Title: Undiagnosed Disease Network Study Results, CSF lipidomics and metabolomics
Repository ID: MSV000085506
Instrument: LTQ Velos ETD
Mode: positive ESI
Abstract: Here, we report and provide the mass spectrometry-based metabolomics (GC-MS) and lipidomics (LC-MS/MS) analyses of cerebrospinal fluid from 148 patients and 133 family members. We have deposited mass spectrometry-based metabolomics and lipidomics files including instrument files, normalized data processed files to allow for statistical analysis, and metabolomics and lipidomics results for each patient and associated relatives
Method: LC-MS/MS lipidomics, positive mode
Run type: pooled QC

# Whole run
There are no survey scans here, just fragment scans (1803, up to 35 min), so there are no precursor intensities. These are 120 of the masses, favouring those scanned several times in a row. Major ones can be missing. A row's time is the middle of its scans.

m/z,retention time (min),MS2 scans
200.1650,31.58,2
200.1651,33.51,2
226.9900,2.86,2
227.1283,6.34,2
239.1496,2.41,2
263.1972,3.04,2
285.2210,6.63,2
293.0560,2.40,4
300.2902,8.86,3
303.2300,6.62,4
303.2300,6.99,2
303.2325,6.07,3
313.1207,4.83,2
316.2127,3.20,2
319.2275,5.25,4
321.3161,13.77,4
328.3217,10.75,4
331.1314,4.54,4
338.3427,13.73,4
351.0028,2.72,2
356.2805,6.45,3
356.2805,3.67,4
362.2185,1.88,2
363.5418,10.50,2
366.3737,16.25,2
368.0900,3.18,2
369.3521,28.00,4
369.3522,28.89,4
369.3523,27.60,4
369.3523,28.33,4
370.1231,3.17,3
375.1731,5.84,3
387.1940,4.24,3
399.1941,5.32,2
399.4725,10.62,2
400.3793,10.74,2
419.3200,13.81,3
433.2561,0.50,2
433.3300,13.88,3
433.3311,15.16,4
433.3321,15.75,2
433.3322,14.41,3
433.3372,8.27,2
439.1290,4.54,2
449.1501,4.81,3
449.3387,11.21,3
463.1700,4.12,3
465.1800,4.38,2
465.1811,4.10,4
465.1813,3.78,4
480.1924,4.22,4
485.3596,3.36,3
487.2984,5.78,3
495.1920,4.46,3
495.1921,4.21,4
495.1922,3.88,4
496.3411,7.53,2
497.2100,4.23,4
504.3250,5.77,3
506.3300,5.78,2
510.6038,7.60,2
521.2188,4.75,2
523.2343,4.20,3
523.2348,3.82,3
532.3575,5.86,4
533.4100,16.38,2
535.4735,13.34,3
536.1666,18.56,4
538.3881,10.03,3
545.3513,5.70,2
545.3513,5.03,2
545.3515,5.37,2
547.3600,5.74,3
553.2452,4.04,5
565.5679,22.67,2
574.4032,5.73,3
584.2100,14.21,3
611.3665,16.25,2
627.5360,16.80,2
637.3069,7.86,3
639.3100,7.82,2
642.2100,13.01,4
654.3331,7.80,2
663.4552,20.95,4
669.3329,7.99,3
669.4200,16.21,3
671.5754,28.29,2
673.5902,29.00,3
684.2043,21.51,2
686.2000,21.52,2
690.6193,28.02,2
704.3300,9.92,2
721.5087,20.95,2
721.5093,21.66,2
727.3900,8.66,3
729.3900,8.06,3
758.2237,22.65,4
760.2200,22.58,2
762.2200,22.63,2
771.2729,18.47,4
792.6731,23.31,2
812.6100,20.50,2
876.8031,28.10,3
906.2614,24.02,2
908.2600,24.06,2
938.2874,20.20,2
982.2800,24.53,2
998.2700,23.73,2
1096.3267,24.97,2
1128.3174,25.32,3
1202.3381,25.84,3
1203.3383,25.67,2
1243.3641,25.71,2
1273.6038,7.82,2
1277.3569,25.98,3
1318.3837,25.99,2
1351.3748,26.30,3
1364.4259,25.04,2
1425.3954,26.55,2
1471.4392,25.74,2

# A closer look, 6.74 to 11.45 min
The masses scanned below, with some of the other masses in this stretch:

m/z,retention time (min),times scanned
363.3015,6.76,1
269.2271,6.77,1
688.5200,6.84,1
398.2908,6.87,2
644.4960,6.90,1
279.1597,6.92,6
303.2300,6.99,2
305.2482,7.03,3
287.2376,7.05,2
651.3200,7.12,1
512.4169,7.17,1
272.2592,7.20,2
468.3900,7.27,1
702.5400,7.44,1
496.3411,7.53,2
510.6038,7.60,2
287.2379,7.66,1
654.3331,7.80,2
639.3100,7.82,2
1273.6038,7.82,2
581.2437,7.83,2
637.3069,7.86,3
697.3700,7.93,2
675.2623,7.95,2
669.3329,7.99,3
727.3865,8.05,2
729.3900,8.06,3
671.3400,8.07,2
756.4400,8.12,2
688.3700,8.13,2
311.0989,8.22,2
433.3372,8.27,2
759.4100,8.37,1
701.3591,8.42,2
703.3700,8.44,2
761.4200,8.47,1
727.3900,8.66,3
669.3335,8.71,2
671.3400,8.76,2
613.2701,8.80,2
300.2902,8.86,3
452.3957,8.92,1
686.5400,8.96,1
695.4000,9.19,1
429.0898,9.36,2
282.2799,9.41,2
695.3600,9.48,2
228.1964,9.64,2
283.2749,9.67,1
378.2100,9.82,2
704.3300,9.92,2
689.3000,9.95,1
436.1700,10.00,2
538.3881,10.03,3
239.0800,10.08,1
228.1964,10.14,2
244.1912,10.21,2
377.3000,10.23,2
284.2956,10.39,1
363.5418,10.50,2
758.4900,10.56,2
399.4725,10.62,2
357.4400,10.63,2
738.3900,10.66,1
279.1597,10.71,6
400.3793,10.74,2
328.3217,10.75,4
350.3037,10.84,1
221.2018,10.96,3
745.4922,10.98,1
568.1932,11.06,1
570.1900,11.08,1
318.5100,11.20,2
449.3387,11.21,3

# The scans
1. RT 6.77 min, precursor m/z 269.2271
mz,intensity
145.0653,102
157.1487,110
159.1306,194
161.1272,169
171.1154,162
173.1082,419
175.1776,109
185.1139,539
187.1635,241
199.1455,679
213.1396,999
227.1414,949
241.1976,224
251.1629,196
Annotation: Tentative composition C20H29+. A better scan would help confirm this. Some main peaks are unassigned, so the spectrum may be mixed.

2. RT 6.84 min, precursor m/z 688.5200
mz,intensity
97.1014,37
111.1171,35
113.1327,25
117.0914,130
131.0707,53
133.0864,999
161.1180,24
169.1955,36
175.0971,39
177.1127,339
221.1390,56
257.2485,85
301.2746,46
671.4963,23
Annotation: Tentatively CCCCCCCCCCCCOCCOCCOCCOCCOCCOCCOCCOCCOCCOCCOCCO or a related isomer (C34H70O12, [M+NH4]+). Estimated probability 0.69. Likely class: Organooxygen compounds.
Annotated peaks: 117.0914: C6H13O2+; 131.0707: C6H11O3+; 133.0864: C6H13O3+; 177.1127: C8H17O4+; 221.1390: C10H21O5+; 257.2485: C16H33O2+; 301.2746: C18H37O3+

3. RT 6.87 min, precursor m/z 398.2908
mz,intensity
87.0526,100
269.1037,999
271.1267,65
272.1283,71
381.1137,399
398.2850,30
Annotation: The ion is C22H40NO5+. A better scan would help confirm this. Some main peaks are unassigned, so the spectrum may be mixed.

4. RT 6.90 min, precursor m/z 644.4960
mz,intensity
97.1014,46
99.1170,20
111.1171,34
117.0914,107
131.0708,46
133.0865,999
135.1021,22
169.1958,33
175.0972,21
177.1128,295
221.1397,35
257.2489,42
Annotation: Tentatively CCCCCCCCCCCCOCCOCCOCCOCCOCCOCCOCCOCCOCCOCCO or a related isomer (C32H66O11, [M+NH4]+). Estimated probability 0.70. Likely class: Organooxygen compounds.
Annotated peaks: 97.1014: C7H13+; 117.0914: C6H13O2+; 131.0708: C6H11O3+; 133.0865: C6H13O3+; 177.1128: C8H17O4+; 257.2489: C16H33O2+

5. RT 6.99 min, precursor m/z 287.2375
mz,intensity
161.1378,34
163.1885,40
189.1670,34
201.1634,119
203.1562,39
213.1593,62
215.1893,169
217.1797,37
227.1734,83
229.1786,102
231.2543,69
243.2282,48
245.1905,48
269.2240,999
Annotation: Tentative composition C20H31O+.

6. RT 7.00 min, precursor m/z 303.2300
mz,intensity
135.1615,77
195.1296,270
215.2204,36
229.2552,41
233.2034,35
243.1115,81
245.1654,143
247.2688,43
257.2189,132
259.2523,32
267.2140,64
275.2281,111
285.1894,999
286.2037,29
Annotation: Tentative composition C20H31O2+. A better scan would help confirm this. Some main peaks are unassigned, so the spectrum may be mixed.

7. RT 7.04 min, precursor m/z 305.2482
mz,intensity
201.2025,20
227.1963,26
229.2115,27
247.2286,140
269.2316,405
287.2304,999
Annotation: Tentative composition C20H33O2+. Another ion of the same compound would help confirm this. Some main peaks are unassigned, so the spectrum may be mixed.

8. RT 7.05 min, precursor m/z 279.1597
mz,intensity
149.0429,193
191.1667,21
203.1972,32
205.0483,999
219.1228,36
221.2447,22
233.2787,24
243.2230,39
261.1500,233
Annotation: The ion is C16H23O4+. A better scan would help confirm this. Some main peaks are unassigned, so the spectrum may be mixed.

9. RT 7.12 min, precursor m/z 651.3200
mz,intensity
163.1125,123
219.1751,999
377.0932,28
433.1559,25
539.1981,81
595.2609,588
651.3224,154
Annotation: Tentative formulas, best first: C30H51O15+, score 0.27. Neutral losses: C4H8 to 595.2609.

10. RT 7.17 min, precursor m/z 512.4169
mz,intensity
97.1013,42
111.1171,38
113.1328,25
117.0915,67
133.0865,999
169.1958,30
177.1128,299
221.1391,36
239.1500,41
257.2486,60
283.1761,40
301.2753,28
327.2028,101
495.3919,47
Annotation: Tentatively Dodecylheptaglycol, CCCCCCCCCCCCOCCOCCOCCOCCOCCOCCOCCO or a related isomer (C26H54O8, [M+NH4]+). Estimated probability 0.62. Likely class: Organooxygen compounds.
Annotated peaks: 97.1013: C7H13+; 117.0915: C6H13O2+; 133.0865: C6H13O3+; 177.1128: C8H17O4+; 239.1500: C10H23O6+; 257.2486: C16H33O2+; 283.1761: C12H27O7+; 327.2028: C14H31O8+ loss of C12H27N; 495.3919: C26H55O8+ loss of NH3

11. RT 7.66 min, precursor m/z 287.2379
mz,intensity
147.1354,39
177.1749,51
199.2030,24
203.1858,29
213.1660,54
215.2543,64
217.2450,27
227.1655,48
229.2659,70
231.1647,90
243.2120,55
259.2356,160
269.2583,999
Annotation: The ion is C20H31O+. A better scan would help confirm this. Some main peaks are unassigned, so the spectrum may be mixed.

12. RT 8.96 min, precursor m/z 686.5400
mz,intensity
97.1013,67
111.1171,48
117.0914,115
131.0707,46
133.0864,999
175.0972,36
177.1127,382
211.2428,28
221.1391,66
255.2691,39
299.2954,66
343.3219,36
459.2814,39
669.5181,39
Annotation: Tentatively CCCCCCCCCCCCCCCOCCOCCOCCOCCOCCOCCOCCOCCOCCOCCO or a related isomer (C35H72O11, [M+NH4]+). Estimated probability 0.52. Likely class: Organooxygen compounds.
Annotated peaks: 97.1013: C7H13+; 111.1171: C8H15+; 117.0914: C6H13O2+; 131.0707: C6H11O3+; 133.0864: C6H13O3+; 177.1127: C8H17O4+; 221.1391: C10H21O5+; 299.2954: C19H39O2+

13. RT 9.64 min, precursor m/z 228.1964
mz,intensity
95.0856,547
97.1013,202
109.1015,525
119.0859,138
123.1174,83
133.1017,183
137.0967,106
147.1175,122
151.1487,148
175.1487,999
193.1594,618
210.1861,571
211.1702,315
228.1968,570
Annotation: The ion is C13H26NO2+. Estimated probability 1.00. Likely class: Fatty Acyls.
Annotated peaks: 95.0856: C7H11+ loss of C6H15NO2; 97.1013: C7H13+ loss of C6H13NO2; 109.1015: C8H13+ loss of C5H13NO2; 119.0859: C9H11+; 123.1174: C9H15+ loss of C4H11NO2; 133.1017: C10H13+; 147.1175: C11H15+; 151.1487: C11H19+ loss of C2H7NO2; 175.1487: C13H19+ loss of 2 H2O + NH3; 193.1594: C13H21O+ loss of H2O + NH3; 210.1861: C13H24NO+ loss of H2O; 211.1702: C13H23O2+ loss of NH3; 228.1968: precursor

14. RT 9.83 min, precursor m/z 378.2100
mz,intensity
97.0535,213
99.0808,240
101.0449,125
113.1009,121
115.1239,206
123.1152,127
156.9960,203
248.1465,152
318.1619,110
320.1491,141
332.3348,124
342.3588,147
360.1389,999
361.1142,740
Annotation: Fragments with one fitting formula: 115.1239 C6H15N2+.

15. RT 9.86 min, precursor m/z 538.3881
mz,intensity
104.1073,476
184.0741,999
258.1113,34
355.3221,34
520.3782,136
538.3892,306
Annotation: lysophosphatidylcholine; LPC 19:0; C27H56NO7P; [M+H]+. The spectrum gives chain length, not branching or attachment site.
Annotated peaks: 104.1073: C5H14NO+; 184.0741: C5H15NO4P+; 520.3782: C27H55NO6P+ loss of H2O; 538.3892: precursor

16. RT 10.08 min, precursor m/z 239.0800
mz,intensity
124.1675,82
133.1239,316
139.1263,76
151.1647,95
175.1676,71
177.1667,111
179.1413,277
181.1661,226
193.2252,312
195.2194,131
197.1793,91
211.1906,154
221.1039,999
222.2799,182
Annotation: Unknown.

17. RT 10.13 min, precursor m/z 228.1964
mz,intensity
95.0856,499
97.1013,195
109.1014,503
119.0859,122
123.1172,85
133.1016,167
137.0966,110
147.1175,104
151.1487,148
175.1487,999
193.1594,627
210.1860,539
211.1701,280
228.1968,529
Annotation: The ion is C13H26NO2+. Estimated probability 1.00. Likely class: Fatty Acyls.
Annotated peaks: 95.0856: C7H11+ loss of C6H15NO2; 97.1013: C7H13+ loss of C6H13NO2; 109.1014: C8H13+ loss of C5H13NO2; 119.0859: C9H11+; 123.1172: C9H15+ loss of C4H11NO2; 133.1016: C10H13+; 147.1175: C11H15+; 151.1487: C11H19+ loss of C2H7NO2; 175.1487: C13H19+ loss of 2 H2O + NH3; 193.1594: C13H21O+ loss of H2O + NH3; 210.1860: C13H24NO+ loss of H2O; 211.1701: C13H23O2+ loss of NH3; 228.1968: precursor

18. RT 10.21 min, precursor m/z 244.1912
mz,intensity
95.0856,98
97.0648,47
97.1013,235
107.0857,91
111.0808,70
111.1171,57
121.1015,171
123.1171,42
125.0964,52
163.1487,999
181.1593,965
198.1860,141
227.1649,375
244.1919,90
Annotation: The ion is C13H26NO3+. Estimated probability 1.00.
Annotated peaks: 95.0856: C7H11+ loss of C6H15NO3; 97.0648: C6H9O+ loss of C7H17NO2; 97.1013: C7H13+ loss of C6H13NO3; 107.0857: C8H11+; 111.0808: C7H11O+ loss of C6H15NO2; 111.1171: C8H15+ loss of C5H11NO3; 121.1015: C9H13+; 123.1171: C9H15+ loss of C4H11NO3; 125.0964: C8H13O+ loss of C5H13NO2; 163.1487: C12H19+; 181.1593: C12H21O+ loss of CH5NO2; 198.1860: C12H24NO+ loss of CH2O2; 227.1649: C13H23O3+ loss of NH3; 244.1919: precursor

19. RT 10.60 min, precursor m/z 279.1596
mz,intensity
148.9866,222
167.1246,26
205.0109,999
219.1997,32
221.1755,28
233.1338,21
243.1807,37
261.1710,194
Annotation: The ion is C16H23O4+. A better scan would help confirm this. Some main peaks are unassigned, so the spectrum may be mixed.

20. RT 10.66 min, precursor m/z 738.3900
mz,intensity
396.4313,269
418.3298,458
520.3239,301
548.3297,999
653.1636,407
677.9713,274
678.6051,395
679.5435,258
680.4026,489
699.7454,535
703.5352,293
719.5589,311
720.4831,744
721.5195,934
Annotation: Tentative composition C42H57KN3O6+. Another ion of the same compound would help confirm this.

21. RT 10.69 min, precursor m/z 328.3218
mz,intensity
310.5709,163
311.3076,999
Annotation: The ion is C20H42NO2+. A better scan would help confirm this. Some main peaks are unassigned, so the spectrum may be mixed.

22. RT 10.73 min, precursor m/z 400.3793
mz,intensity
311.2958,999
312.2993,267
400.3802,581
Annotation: Tentatively 2-hydroxyethyl-dimethyl-(2-octadecanoyloxyethyl)azanium, CCCCCCCCCCCCCCCCCC(=O)OCC[N+](C)(C)CCO or a related isomer (C24H50NO3, [M]+). Estimated probability 0.59.
Annotated peaks: 311.2958: C20H39O2+ loss of C4H11NO; 400.3802: precursor

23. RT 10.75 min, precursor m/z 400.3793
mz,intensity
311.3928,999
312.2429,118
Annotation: The ion is C24H50NO3+. A better scan would help confirm this. Some main peaks are unassigned, so the spectrum may be mixed.

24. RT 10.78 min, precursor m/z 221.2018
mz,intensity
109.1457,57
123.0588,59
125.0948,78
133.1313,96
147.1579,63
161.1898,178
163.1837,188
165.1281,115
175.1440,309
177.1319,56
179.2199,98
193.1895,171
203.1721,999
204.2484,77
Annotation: Tentative composition C14H25N2+. A better scan would help confirm this.

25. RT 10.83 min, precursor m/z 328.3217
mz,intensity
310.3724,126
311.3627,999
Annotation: The ion is C20H42NO2+. Some main peaks are unassigned, so the spectrum may be mixed.

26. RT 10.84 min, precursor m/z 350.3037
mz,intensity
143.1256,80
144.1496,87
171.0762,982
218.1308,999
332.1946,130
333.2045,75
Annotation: The ion is C20H41NNaO2+. Another ion of the same compound would help confirm this.

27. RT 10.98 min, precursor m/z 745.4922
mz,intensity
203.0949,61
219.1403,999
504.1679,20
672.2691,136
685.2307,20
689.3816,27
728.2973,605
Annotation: Tentative composition C44H65N4O6+. Another ion of the same compound would help confirm this. Estimated probability 0.69.
Annotated peaks: 219.1403: C14H19O2+

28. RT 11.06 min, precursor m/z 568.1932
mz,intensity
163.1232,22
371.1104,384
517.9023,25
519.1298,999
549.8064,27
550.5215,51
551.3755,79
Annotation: Reads as siloxane background ion. A better scan would help confirm this. Estimated probability 0.93.

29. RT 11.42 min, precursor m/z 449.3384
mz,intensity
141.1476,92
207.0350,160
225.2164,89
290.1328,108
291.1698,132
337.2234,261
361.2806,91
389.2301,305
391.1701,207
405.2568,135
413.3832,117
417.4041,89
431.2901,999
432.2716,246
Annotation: Tentative composition C26H45N2O4+. A better scan would help confirm this.

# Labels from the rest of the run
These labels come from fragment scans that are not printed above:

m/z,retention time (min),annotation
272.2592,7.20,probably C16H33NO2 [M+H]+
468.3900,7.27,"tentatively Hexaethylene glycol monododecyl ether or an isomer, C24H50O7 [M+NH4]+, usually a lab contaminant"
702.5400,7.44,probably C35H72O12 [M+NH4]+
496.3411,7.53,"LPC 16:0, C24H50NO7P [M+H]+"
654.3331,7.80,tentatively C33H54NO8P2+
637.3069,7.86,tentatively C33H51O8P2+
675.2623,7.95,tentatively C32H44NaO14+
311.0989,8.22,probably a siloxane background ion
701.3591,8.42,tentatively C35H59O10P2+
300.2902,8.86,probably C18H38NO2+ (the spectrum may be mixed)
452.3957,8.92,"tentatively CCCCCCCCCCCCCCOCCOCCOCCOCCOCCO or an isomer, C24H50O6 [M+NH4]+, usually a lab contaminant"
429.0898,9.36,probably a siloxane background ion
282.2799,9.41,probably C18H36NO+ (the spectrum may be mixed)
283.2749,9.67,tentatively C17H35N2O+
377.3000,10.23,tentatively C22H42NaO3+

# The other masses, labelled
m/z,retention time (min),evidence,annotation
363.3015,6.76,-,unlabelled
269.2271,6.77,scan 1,tentatively C20H29+ (the spectrum may be mixed)
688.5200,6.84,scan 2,"tentatively CCCCCCCCCCCCOCCOCCOCCOCCOCCOCCOCCOCCOCCOCCOCCO or an isomer, C34H70O12 [M+NH4]+, usually a lab contaminant"
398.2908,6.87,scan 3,probably C22H40NO5+ (the spectrum may be mixed)
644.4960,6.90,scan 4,"tentatively CCCCCCCCCCCCOCCOCCOCCOCCOCCOCCOCCOCCOCCOCCO or an isomer, C32H66O11 [M+NH4]+, usually a lab contaminant"
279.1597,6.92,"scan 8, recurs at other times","probably C16H23O4+ (the spectrum may be mixed) (perhaps background, or a peak's tail)"
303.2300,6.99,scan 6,tentatively C20H31O2+ (the spectrum may be mixed)
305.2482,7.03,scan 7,tentatively C20H33O2+ (the spectrum may be mixed)
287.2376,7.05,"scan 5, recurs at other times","tentatively C20H31O+ (perhaps background, or a peak's tail)"
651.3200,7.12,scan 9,unlabelled
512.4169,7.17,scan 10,"tentatively Dodecylheptaglycol or an isomer, C26H54O8 [M+NH4]+, usually a lab contaminant"
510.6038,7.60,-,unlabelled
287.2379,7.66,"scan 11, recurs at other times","probably C20H31O+ (the spectrum may be mixed) (perhaps background, or a peak's tail)"
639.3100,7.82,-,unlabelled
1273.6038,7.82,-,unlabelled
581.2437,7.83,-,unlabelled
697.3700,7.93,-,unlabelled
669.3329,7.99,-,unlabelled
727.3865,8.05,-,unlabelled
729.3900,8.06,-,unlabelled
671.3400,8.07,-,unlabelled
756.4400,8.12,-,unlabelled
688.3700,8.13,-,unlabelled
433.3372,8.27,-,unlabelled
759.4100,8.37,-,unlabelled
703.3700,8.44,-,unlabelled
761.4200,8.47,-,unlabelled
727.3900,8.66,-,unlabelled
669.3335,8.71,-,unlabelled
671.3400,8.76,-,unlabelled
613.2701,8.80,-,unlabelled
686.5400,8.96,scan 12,"tentatively CCCCCCCCCCCCCCCOCCOCCOCCOCCOCCOCCOCCOCCOCCOCCO or an isomer, C35H72O11 [M+NH4]+, usually a lab contaminant"
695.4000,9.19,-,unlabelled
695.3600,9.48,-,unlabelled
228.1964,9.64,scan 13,C13H26NO2+
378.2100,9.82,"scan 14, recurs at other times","unlabelled (perhaps background, or a peak's tail)"
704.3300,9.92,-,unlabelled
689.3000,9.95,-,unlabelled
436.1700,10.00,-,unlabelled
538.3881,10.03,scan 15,"LPC 19:0, C27H56NO7P [M+H]+"
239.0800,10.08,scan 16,unlabelled
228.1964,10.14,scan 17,C13H26NO2+
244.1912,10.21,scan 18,C13H26NO3+
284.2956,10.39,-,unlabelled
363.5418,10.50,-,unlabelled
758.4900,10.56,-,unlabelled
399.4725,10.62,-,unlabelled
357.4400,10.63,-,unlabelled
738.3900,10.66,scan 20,tentatively C42H57KN3O6+
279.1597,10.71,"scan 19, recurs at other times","probably C16H23O4+ (the spectrum may be mixed) (perhaps background, or a peak's tail)"
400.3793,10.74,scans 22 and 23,"tentatively 2-hydroxyethyl-dimethyl-(2-octadecanoyloxyethyl)azanium or an isomer, C24H50NO3 [M]+, usually a lab contaminant"
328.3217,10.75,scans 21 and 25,probably C20H42NO2+ (the spectrum may be mixed)
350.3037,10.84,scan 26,probably C20H41NNaO2+
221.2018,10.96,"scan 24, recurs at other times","tentatively C14H25N2+ (perhaps background, or a peak's tail)"
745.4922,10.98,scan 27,tentatively C44H65N4O6+
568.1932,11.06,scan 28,probably a siloxane background ion
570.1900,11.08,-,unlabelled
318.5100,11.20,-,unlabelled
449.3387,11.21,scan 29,tentatively C26H45N2O4+